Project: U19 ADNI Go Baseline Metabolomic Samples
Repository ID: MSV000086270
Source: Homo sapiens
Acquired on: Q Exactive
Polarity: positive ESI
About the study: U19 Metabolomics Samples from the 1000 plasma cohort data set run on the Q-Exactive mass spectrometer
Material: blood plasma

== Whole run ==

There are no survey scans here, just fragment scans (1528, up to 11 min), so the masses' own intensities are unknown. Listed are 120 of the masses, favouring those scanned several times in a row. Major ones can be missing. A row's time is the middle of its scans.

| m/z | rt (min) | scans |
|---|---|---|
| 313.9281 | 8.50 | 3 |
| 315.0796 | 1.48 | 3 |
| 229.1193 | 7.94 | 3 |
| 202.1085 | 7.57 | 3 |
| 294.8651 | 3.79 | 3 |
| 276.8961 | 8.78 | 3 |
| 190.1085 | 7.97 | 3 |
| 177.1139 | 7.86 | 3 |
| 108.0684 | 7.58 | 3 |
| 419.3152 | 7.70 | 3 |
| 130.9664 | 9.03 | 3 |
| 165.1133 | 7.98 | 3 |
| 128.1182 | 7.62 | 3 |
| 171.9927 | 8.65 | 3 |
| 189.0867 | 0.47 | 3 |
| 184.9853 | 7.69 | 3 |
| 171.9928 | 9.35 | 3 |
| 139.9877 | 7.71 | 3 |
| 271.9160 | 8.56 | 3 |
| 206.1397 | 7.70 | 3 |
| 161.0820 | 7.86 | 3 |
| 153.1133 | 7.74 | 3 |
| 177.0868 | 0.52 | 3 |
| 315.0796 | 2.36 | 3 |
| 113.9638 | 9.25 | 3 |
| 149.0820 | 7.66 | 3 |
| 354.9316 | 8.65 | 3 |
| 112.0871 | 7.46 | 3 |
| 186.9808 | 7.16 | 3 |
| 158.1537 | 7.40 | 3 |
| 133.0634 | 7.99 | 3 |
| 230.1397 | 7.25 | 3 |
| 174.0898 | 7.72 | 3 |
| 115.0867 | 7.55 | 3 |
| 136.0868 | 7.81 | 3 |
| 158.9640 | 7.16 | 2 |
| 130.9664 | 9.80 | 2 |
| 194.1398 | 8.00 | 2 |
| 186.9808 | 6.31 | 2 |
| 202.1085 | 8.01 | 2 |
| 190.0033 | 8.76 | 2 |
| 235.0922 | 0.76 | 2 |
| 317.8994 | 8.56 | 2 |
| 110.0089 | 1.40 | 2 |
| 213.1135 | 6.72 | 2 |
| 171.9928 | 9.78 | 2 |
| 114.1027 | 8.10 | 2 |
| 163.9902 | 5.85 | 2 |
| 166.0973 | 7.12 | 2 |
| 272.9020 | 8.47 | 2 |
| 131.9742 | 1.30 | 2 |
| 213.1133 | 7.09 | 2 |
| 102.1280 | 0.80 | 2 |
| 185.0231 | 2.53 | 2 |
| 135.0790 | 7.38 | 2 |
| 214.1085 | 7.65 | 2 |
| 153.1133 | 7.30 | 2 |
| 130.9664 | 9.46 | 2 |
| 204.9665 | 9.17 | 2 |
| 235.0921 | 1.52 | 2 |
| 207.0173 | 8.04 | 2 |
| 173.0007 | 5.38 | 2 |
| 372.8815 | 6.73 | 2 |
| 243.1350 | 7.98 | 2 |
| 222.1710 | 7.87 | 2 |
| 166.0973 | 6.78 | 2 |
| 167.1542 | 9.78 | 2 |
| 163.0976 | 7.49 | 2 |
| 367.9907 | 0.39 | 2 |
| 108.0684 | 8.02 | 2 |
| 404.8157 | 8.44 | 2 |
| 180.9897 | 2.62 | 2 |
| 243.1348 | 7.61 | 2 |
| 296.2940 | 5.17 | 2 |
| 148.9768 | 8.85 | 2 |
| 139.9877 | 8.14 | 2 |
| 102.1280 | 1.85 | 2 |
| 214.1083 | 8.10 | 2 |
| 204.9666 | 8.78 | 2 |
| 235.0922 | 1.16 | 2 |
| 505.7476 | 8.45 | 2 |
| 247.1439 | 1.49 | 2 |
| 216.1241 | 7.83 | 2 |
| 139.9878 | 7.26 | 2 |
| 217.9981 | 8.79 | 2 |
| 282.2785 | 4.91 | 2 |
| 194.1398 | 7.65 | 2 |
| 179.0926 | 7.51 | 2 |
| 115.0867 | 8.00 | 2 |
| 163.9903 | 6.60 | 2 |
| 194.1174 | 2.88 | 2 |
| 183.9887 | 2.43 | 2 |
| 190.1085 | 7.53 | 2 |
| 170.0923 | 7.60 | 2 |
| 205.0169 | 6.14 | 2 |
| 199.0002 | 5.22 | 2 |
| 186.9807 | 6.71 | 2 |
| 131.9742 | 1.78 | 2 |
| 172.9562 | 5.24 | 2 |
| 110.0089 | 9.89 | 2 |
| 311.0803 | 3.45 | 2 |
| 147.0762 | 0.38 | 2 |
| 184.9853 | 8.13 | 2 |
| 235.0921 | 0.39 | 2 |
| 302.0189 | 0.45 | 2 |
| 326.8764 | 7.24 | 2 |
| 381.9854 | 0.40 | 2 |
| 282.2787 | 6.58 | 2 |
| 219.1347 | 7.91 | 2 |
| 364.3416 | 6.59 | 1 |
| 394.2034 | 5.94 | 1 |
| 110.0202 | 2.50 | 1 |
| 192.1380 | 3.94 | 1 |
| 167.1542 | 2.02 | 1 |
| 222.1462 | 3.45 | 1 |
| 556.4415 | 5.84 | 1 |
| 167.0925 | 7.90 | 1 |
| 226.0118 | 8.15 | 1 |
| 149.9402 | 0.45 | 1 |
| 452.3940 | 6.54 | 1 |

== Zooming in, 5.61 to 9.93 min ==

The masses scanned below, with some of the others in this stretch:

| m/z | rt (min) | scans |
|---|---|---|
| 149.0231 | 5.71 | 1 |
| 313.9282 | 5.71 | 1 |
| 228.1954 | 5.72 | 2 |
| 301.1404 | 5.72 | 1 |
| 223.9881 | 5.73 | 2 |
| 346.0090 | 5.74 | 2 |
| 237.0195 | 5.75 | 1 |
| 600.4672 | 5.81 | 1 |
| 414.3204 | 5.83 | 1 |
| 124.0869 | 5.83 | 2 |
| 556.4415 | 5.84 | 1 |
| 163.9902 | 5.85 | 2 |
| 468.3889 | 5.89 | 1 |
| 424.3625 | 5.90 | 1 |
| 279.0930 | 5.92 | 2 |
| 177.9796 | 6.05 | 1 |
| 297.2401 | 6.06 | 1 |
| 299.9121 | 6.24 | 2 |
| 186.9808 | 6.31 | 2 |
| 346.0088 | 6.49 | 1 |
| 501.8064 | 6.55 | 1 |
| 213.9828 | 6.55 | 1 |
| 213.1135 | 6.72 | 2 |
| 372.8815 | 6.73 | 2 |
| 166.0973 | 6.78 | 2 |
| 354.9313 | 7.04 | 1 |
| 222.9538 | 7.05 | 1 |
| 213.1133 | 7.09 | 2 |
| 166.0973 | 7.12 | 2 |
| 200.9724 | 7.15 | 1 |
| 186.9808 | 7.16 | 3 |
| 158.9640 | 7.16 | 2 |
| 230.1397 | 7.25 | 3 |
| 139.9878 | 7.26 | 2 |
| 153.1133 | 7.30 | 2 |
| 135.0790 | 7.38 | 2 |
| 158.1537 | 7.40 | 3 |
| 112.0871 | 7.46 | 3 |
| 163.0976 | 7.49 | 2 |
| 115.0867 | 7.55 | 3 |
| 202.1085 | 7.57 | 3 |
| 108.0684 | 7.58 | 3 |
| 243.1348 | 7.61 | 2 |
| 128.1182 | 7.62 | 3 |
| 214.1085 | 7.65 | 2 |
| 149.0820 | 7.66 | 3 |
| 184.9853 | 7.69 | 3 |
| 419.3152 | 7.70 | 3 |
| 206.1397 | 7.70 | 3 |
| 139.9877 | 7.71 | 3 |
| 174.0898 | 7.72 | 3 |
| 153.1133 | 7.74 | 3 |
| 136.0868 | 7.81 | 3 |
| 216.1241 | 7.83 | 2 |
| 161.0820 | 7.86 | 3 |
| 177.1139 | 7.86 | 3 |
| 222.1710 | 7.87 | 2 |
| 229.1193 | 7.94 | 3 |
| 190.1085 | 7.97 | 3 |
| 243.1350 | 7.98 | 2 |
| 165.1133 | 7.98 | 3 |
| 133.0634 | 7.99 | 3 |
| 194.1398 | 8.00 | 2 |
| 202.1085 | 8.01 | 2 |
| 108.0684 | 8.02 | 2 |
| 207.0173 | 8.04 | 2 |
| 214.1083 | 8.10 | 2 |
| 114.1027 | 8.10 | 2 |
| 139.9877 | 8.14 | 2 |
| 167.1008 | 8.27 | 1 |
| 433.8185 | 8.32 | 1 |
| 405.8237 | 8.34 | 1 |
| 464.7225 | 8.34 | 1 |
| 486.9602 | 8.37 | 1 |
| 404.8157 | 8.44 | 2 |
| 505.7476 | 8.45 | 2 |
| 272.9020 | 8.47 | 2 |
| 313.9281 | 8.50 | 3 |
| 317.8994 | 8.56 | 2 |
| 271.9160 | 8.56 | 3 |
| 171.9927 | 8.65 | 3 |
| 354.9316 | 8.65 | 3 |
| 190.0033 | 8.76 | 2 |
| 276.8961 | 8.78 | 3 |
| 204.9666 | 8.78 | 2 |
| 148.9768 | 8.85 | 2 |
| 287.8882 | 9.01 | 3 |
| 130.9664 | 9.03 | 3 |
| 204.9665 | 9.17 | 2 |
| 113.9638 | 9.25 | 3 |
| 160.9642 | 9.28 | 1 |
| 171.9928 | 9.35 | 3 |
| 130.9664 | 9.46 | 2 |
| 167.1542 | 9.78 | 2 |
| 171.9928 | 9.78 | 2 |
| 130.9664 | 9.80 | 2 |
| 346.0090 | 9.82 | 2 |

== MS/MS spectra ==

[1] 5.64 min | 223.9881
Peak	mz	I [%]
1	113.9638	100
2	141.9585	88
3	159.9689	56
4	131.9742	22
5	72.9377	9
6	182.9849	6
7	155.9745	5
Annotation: Reads as inorganic or metal-containing ion.

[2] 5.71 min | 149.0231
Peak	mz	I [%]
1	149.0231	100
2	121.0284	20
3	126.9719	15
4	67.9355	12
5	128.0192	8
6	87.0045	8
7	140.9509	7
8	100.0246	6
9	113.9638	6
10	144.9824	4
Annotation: The ion is C8H5O3+.

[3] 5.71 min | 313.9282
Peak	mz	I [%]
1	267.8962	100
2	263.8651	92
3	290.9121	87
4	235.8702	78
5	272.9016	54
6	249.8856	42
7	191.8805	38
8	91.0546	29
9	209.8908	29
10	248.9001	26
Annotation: Reads as inorganic or metal-containing ion.

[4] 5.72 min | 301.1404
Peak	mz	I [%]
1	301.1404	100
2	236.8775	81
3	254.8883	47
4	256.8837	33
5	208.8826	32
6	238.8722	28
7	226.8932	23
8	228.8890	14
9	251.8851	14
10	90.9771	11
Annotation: Tentative composition C16H22NaO4+. A better scan would help confirm this. Much of the strong signal is not assigned to this ion.

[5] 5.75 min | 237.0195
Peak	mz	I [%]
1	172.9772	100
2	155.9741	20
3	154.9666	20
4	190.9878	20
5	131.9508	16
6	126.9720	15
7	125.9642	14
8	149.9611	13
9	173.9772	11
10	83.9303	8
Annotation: Reads as inorganic or metal-containing ion.

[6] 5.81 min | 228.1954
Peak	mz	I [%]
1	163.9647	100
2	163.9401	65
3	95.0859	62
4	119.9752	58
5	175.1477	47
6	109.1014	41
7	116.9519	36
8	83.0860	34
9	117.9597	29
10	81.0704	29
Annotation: The ion is C13H26NO2+. A better scan would help confirm this.

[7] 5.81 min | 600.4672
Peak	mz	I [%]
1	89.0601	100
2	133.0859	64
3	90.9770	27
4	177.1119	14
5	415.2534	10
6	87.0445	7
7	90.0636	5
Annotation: [M+NH4]+ of C30H62O10; probably Polidocanol, CCCCCCCCCCCCOCCOCCOCCOCCOCCOCCOCCOCCOCCO or a near isomer. Class: Organooxygen compounds.
Peaks: m/z 87.0445 C4H7O2+; m/z 89.0601 C4H9O2+; m/z 133.0859 C6H13O3+; m/z 177.1119 C8H17O4+; m/z 415.2534 C18H39O10+ (C12H27N lost)

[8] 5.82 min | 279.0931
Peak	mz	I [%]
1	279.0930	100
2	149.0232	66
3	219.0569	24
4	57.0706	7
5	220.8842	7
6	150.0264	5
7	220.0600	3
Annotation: Tentative composition C18H16OP+.

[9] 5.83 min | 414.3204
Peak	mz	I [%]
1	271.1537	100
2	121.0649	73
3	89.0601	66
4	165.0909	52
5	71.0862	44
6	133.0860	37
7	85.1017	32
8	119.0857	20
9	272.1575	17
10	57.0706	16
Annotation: [M+NH4]+ of C23H40O5; a weak lead is nonoxynol 4, CCCCCCCCCc1ccc(OCCOCCOCCOCCO)cc1 or something close to it.
Peaks: m/z 57.0706 C4H9+; m/z 71.0862 C5H11+; m/z 85.1017 C6H13+; m/z 119.0857 C9H11+; m/z 121.0649 C8H9O+; m/z 165.0909 C10H13O2+; m/z 271.1537 C14H23O5+ (C9H21N lost)

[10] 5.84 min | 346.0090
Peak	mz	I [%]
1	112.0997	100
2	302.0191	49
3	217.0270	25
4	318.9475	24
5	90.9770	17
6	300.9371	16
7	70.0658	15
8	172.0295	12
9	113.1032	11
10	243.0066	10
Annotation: Probably not a sample metabolite as such: iron adduct ion, FeC10H14N2O8+.

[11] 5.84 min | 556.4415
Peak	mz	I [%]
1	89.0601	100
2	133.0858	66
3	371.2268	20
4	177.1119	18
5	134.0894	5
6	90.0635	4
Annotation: [M+NH4]+ of C28H58O9; probably Octaethylene glycol monododecyl ether, CCCCCCCCCCCCOCCOCCOCCOCCOCCOCCOCCOCCO or a near isomer. Class: Organooxygen compounds.
Peaks: m/z 89.0601 C4H9O2+; m/z 133.0858 C6H13O3+; m/z 177.1119 C8H17O4+; m/z 371.2268 C16H35O9+ (C12H27N lost)

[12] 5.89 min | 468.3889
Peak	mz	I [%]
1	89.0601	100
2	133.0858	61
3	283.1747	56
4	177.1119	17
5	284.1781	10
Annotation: Likely formula C24H50O7 ([M+NH4]+, ion C24H54NO7+). Class: Organooxygen compounds.
Possible structures for C24H50O7 [M+NH4]+ (probability): 38% Hexaethylene glycol monododecyl ether, CCCCCCCCCCCCOCCOCCOCCOCCOCCOCCO; 5% CCCCCCCCCCC(C)OCCOCCOCCOCCOCCOCCO (in silico); 57% other
Peaks: m/z 283.1747 C12H27O7+ (C12H27N lost)

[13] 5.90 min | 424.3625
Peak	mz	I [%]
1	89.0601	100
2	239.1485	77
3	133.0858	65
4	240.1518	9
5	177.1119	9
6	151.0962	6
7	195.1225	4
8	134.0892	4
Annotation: [M+NH4]+ of C22H46O6; probably Laureth-5, CCCCCCCCCCCCOCCOCCOCCOCCOCCO or a near isomer. Class: Organooxygen compounds.
Possible structures for C22H46O6 [M+NH4]+ (probability): 49% Laureth-5, CCCCCCCCCCCCOCCOCCOCCOCCOCCO; 17% CCCCCCCCCCC(C)OCCOCCOCCOCCOCCO; 9% CCCCCCCCCC(CC)OCCOCCOCCOCCOCCO; 4% CCCCCCCC(CCCC)OCCOCCOCCOCCOCCO; 21% other
Peaks: m/z 151.0962 C6H15O4+; m/z 195.1225 C8H19O5+; m/z 239.1485 C10H23O6+ (C12H27N lost)

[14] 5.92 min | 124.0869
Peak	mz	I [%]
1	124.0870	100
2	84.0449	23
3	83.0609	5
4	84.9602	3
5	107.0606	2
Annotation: Tentative composition C6H10N3+.

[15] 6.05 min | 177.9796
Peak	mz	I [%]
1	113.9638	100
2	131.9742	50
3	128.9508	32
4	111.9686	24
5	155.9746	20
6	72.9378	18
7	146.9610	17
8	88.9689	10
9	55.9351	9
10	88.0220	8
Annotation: Reads as inorganic or metal-containing ion.

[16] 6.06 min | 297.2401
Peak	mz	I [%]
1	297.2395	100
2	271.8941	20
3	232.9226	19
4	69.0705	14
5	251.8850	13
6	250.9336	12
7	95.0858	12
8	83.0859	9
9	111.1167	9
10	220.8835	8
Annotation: The ion is C16H34NaO3+. This ion alone may not settle the call.

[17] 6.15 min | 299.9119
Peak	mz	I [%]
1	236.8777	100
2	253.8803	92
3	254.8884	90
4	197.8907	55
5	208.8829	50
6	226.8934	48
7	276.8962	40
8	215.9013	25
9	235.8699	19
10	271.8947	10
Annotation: Reads as inorganic or metal-containing ion.

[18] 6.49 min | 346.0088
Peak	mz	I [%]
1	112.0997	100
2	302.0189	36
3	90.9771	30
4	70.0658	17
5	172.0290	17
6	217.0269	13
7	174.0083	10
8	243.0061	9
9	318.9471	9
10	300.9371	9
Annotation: Losses from the precursor: CO2 to 302.0189.

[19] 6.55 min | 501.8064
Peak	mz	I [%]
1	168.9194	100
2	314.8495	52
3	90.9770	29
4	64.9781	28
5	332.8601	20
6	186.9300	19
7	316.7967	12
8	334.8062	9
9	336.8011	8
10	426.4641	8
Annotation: Reads as inorganic or metal-containing ion.

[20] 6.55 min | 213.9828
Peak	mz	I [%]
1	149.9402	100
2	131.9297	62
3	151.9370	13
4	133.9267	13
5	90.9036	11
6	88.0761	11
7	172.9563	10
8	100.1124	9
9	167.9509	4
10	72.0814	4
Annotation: Reads as inorganic or metal-containing ion.

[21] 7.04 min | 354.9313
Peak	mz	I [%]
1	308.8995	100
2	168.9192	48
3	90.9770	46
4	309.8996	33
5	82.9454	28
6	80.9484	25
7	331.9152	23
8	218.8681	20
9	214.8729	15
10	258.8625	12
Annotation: Reads as inorganic or metal-containing ion.

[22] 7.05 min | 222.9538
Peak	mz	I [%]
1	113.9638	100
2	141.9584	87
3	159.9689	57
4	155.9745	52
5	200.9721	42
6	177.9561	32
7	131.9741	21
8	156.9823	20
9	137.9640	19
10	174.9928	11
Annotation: Reads as inorganic or metal-containing ion.

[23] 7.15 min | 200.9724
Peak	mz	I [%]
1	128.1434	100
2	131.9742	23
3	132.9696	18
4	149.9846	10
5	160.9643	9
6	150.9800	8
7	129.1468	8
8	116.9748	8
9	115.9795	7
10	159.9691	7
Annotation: Probably not a sample metabolite as such: iron adduct ion, FeC5H7NO4+. A better scan would help confirm this.

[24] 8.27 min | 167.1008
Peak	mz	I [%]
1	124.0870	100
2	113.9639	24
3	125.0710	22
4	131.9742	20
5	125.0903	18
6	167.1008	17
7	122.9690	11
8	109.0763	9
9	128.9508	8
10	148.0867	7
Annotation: Tentative composition C8H12N3O+. The selected precursor is its M+1 isotope peak.

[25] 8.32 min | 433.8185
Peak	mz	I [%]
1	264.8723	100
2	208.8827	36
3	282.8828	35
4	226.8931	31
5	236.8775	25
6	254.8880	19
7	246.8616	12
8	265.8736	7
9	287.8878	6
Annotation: Reads as inorganic or metal-containing ion.

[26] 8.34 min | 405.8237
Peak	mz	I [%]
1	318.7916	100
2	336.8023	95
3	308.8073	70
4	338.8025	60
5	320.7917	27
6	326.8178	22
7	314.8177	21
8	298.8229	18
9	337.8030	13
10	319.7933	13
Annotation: Reads as inorganic or metal-containing ion.

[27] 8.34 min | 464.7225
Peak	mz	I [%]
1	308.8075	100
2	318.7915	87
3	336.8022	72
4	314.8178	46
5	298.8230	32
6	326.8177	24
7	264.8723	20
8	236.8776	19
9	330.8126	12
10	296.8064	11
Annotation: Reads as inorganic or metal-containing ion.

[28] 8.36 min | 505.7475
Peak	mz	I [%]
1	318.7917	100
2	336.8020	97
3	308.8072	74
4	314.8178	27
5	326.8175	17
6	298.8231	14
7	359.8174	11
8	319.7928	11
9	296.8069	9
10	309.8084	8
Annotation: Reads as inorganic or metal-containing ion.

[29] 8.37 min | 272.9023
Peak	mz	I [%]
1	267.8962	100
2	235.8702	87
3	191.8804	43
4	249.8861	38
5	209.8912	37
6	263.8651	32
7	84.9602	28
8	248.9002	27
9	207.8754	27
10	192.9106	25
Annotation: Reads as inorganic or metal-containing ion.

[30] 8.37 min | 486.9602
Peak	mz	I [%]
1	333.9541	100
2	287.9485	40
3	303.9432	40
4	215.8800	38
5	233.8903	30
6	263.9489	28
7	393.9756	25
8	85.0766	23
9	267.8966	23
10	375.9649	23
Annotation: Reads as inorganic or metal-containing ion.

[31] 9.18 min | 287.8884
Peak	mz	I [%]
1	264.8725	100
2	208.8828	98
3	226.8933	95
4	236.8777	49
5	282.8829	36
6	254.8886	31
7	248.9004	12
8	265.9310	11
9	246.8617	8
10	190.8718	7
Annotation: Reads as inorganic or metal-containing ion.

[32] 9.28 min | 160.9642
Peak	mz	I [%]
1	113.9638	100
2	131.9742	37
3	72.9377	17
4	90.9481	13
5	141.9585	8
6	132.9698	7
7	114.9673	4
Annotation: Reads as inorganic or metal-containing ion.

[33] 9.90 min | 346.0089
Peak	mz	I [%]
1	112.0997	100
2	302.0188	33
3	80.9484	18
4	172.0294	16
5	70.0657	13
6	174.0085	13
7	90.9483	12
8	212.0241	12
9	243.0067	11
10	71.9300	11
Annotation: Losses from the precursor: CO2 to 302.0188.

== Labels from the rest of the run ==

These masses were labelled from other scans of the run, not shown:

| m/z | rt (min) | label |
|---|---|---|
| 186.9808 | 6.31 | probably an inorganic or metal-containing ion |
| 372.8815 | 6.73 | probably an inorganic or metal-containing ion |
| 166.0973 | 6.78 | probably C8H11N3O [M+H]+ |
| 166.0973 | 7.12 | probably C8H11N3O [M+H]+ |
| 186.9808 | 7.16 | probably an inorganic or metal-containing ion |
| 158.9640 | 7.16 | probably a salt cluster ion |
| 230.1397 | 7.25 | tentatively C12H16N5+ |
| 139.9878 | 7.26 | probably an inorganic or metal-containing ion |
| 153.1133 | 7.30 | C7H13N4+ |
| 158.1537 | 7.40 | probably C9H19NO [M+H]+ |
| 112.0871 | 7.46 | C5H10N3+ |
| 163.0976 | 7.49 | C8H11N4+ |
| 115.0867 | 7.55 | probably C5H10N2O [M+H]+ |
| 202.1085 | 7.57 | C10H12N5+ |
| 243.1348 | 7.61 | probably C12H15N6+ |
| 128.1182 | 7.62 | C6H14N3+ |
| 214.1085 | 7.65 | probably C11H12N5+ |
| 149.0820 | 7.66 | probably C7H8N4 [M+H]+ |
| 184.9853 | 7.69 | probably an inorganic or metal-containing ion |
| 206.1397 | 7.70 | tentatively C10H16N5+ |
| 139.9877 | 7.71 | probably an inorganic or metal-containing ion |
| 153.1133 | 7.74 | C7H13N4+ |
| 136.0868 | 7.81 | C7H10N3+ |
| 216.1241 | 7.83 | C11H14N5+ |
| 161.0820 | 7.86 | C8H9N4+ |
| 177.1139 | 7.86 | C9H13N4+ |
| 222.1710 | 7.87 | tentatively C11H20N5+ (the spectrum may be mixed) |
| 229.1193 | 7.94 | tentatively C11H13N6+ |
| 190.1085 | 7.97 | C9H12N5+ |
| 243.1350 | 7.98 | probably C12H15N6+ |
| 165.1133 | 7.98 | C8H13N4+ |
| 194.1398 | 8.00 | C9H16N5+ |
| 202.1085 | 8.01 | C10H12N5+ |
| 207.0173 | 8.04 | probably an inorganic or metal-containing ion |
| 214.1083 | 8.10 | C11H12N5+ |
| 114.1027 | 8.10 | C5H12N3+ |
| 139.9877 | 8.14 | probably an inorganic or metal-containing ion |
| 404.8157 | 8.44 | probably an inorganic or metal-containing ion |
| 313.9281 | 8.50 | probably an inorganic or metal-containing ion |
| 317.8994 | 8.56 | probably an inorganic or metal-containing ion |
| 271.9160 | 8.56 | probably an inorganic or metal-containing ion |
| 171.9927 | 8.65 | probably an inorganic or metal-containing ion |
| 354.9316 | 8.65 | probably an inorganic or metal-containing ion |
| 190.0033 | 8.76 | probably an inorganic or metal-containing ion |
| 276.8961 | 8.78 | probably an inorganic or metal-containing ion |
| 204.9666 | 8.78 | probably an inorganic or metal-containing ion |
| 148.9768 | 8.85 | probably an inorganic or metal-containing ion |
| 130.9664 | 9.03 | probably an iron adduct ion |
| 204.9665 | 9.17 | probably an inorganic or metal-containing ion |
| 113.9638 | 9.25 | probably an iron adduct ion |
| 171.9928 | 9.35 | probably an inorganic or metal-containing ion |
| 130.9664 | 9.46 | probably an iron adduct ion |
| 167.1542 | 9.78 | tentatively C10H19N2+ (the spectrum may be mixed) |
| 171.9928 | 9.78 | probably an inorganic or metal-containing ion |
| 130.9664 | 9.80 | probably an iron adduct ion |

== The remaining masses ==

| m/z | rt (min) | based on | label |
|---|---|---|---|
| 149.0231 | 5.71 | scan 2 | probably C8H5O3+ |
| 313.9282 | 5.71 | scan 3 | probably an inorganic or metal-containing ion |
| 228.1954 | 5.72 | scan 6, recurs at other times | probably C13H26NO2+ (perhaps background, or a peak's tail) |
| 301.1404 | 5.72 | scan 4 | tentatively C16H22NaO4+ (the spectrum may be mixed) |
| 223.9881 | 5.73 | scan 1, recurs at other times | probably an inorganic or metal-containing ion (perhaps background, or a peak's tail) |
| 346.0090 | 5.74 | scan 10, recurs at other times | probably an iron adduct ion (perhaps background, or a peak's tail) |
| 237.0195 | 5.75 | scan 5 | probably an inorganic or metal-containing ion |
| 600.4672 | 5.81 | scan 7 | likely Polidocanol or an isomer, C30H62O10 [M+NH4]+, usually a lab contaminant |
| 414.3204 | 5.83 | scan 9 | tentatively nonoxynol 4 or an isomer, C23H40O5 [M+NH4]+, usually a lab contaminant |
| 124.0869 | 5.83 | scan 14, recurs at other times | tentatively C6H10N3+ (perhaps background, or a peak's tail) |
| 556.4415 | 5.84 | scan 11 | likely Octaethylene glycol monododecyl ether or an isomer, C28H58O9 [M+NH4]+, usually a lab contaminant |
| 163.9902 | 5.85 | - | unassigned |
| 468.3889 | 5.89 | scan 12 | probably C24H50O7 [M+NH4]+, in a PEG-type series, so probably a contaminant |
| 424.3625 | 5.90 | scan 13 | likely Laureth-5 or an isomer, C22H46O6 [M+NH4]+, usually a lab contaminant |
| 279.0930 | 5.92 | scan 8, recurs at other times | tentatively C18H16OP+ (perhaps background, or a peak's tail) |
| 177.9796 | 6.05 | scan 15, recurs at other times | probably an inorganic or metal-containing ion (perhaps background, or a peak's tail) |
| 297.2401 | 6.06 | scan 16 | probably C16H34NaO3+ |
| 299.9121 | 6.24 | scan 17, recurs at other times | probably an inorganic or metal-containing ion (perhaps background, or a peak's tail) |
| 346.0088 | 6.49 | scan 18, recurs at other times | unassigned (perhaps background, or a peak's tail) |
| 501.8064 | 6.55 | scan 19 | probably an inorganic or metal-containing ion |
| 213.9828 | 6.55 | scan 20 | probably an inorganic or metal-containing ion |
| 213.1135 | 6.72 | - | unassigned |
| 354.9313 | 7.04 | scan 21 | probably an inorganic or metal-containing ion |
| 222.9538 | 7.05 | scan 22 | probably an inorganic or metal-containing ion |
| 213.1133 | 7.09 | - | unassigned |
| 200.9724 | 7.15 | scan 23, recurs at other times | probably an iron adduct ion (perhaps background, or a peak's tail) |
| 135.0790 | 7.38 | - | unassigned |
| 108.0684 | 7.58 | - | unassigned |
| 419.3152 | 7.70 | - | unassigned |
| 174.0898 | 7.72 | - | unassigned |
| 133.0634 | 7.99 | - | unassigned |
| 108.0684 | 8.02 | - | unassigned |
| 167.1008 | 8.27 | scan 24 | perhaps an isotope peak of C8H12N3O+ |
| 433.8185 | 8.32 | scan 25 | probably an inorganic or metal-containing ion |
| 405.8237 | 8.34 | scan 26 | probably an inorganic or metal-containing ion |
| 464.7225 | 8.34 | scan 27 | probably an inorganic or metal-containing ion |
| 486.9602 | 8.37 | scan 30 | probably an inorganic or metal-containing ion |
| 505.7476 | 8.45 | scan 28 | probably an inorganic or metal-containing ion |
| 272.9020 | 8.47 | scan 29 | probably an inorganic or metal-containing ion |
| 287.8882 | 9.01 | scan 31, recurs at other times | probably an inorganic or metal-containing ion (perhaps background, or a peak's tail) |
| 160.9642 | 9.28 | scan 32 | probably an inorganic or metal-containing ion |
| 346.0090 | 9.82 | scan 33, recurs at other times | unassigned (perhaps background, or a peak's tail) |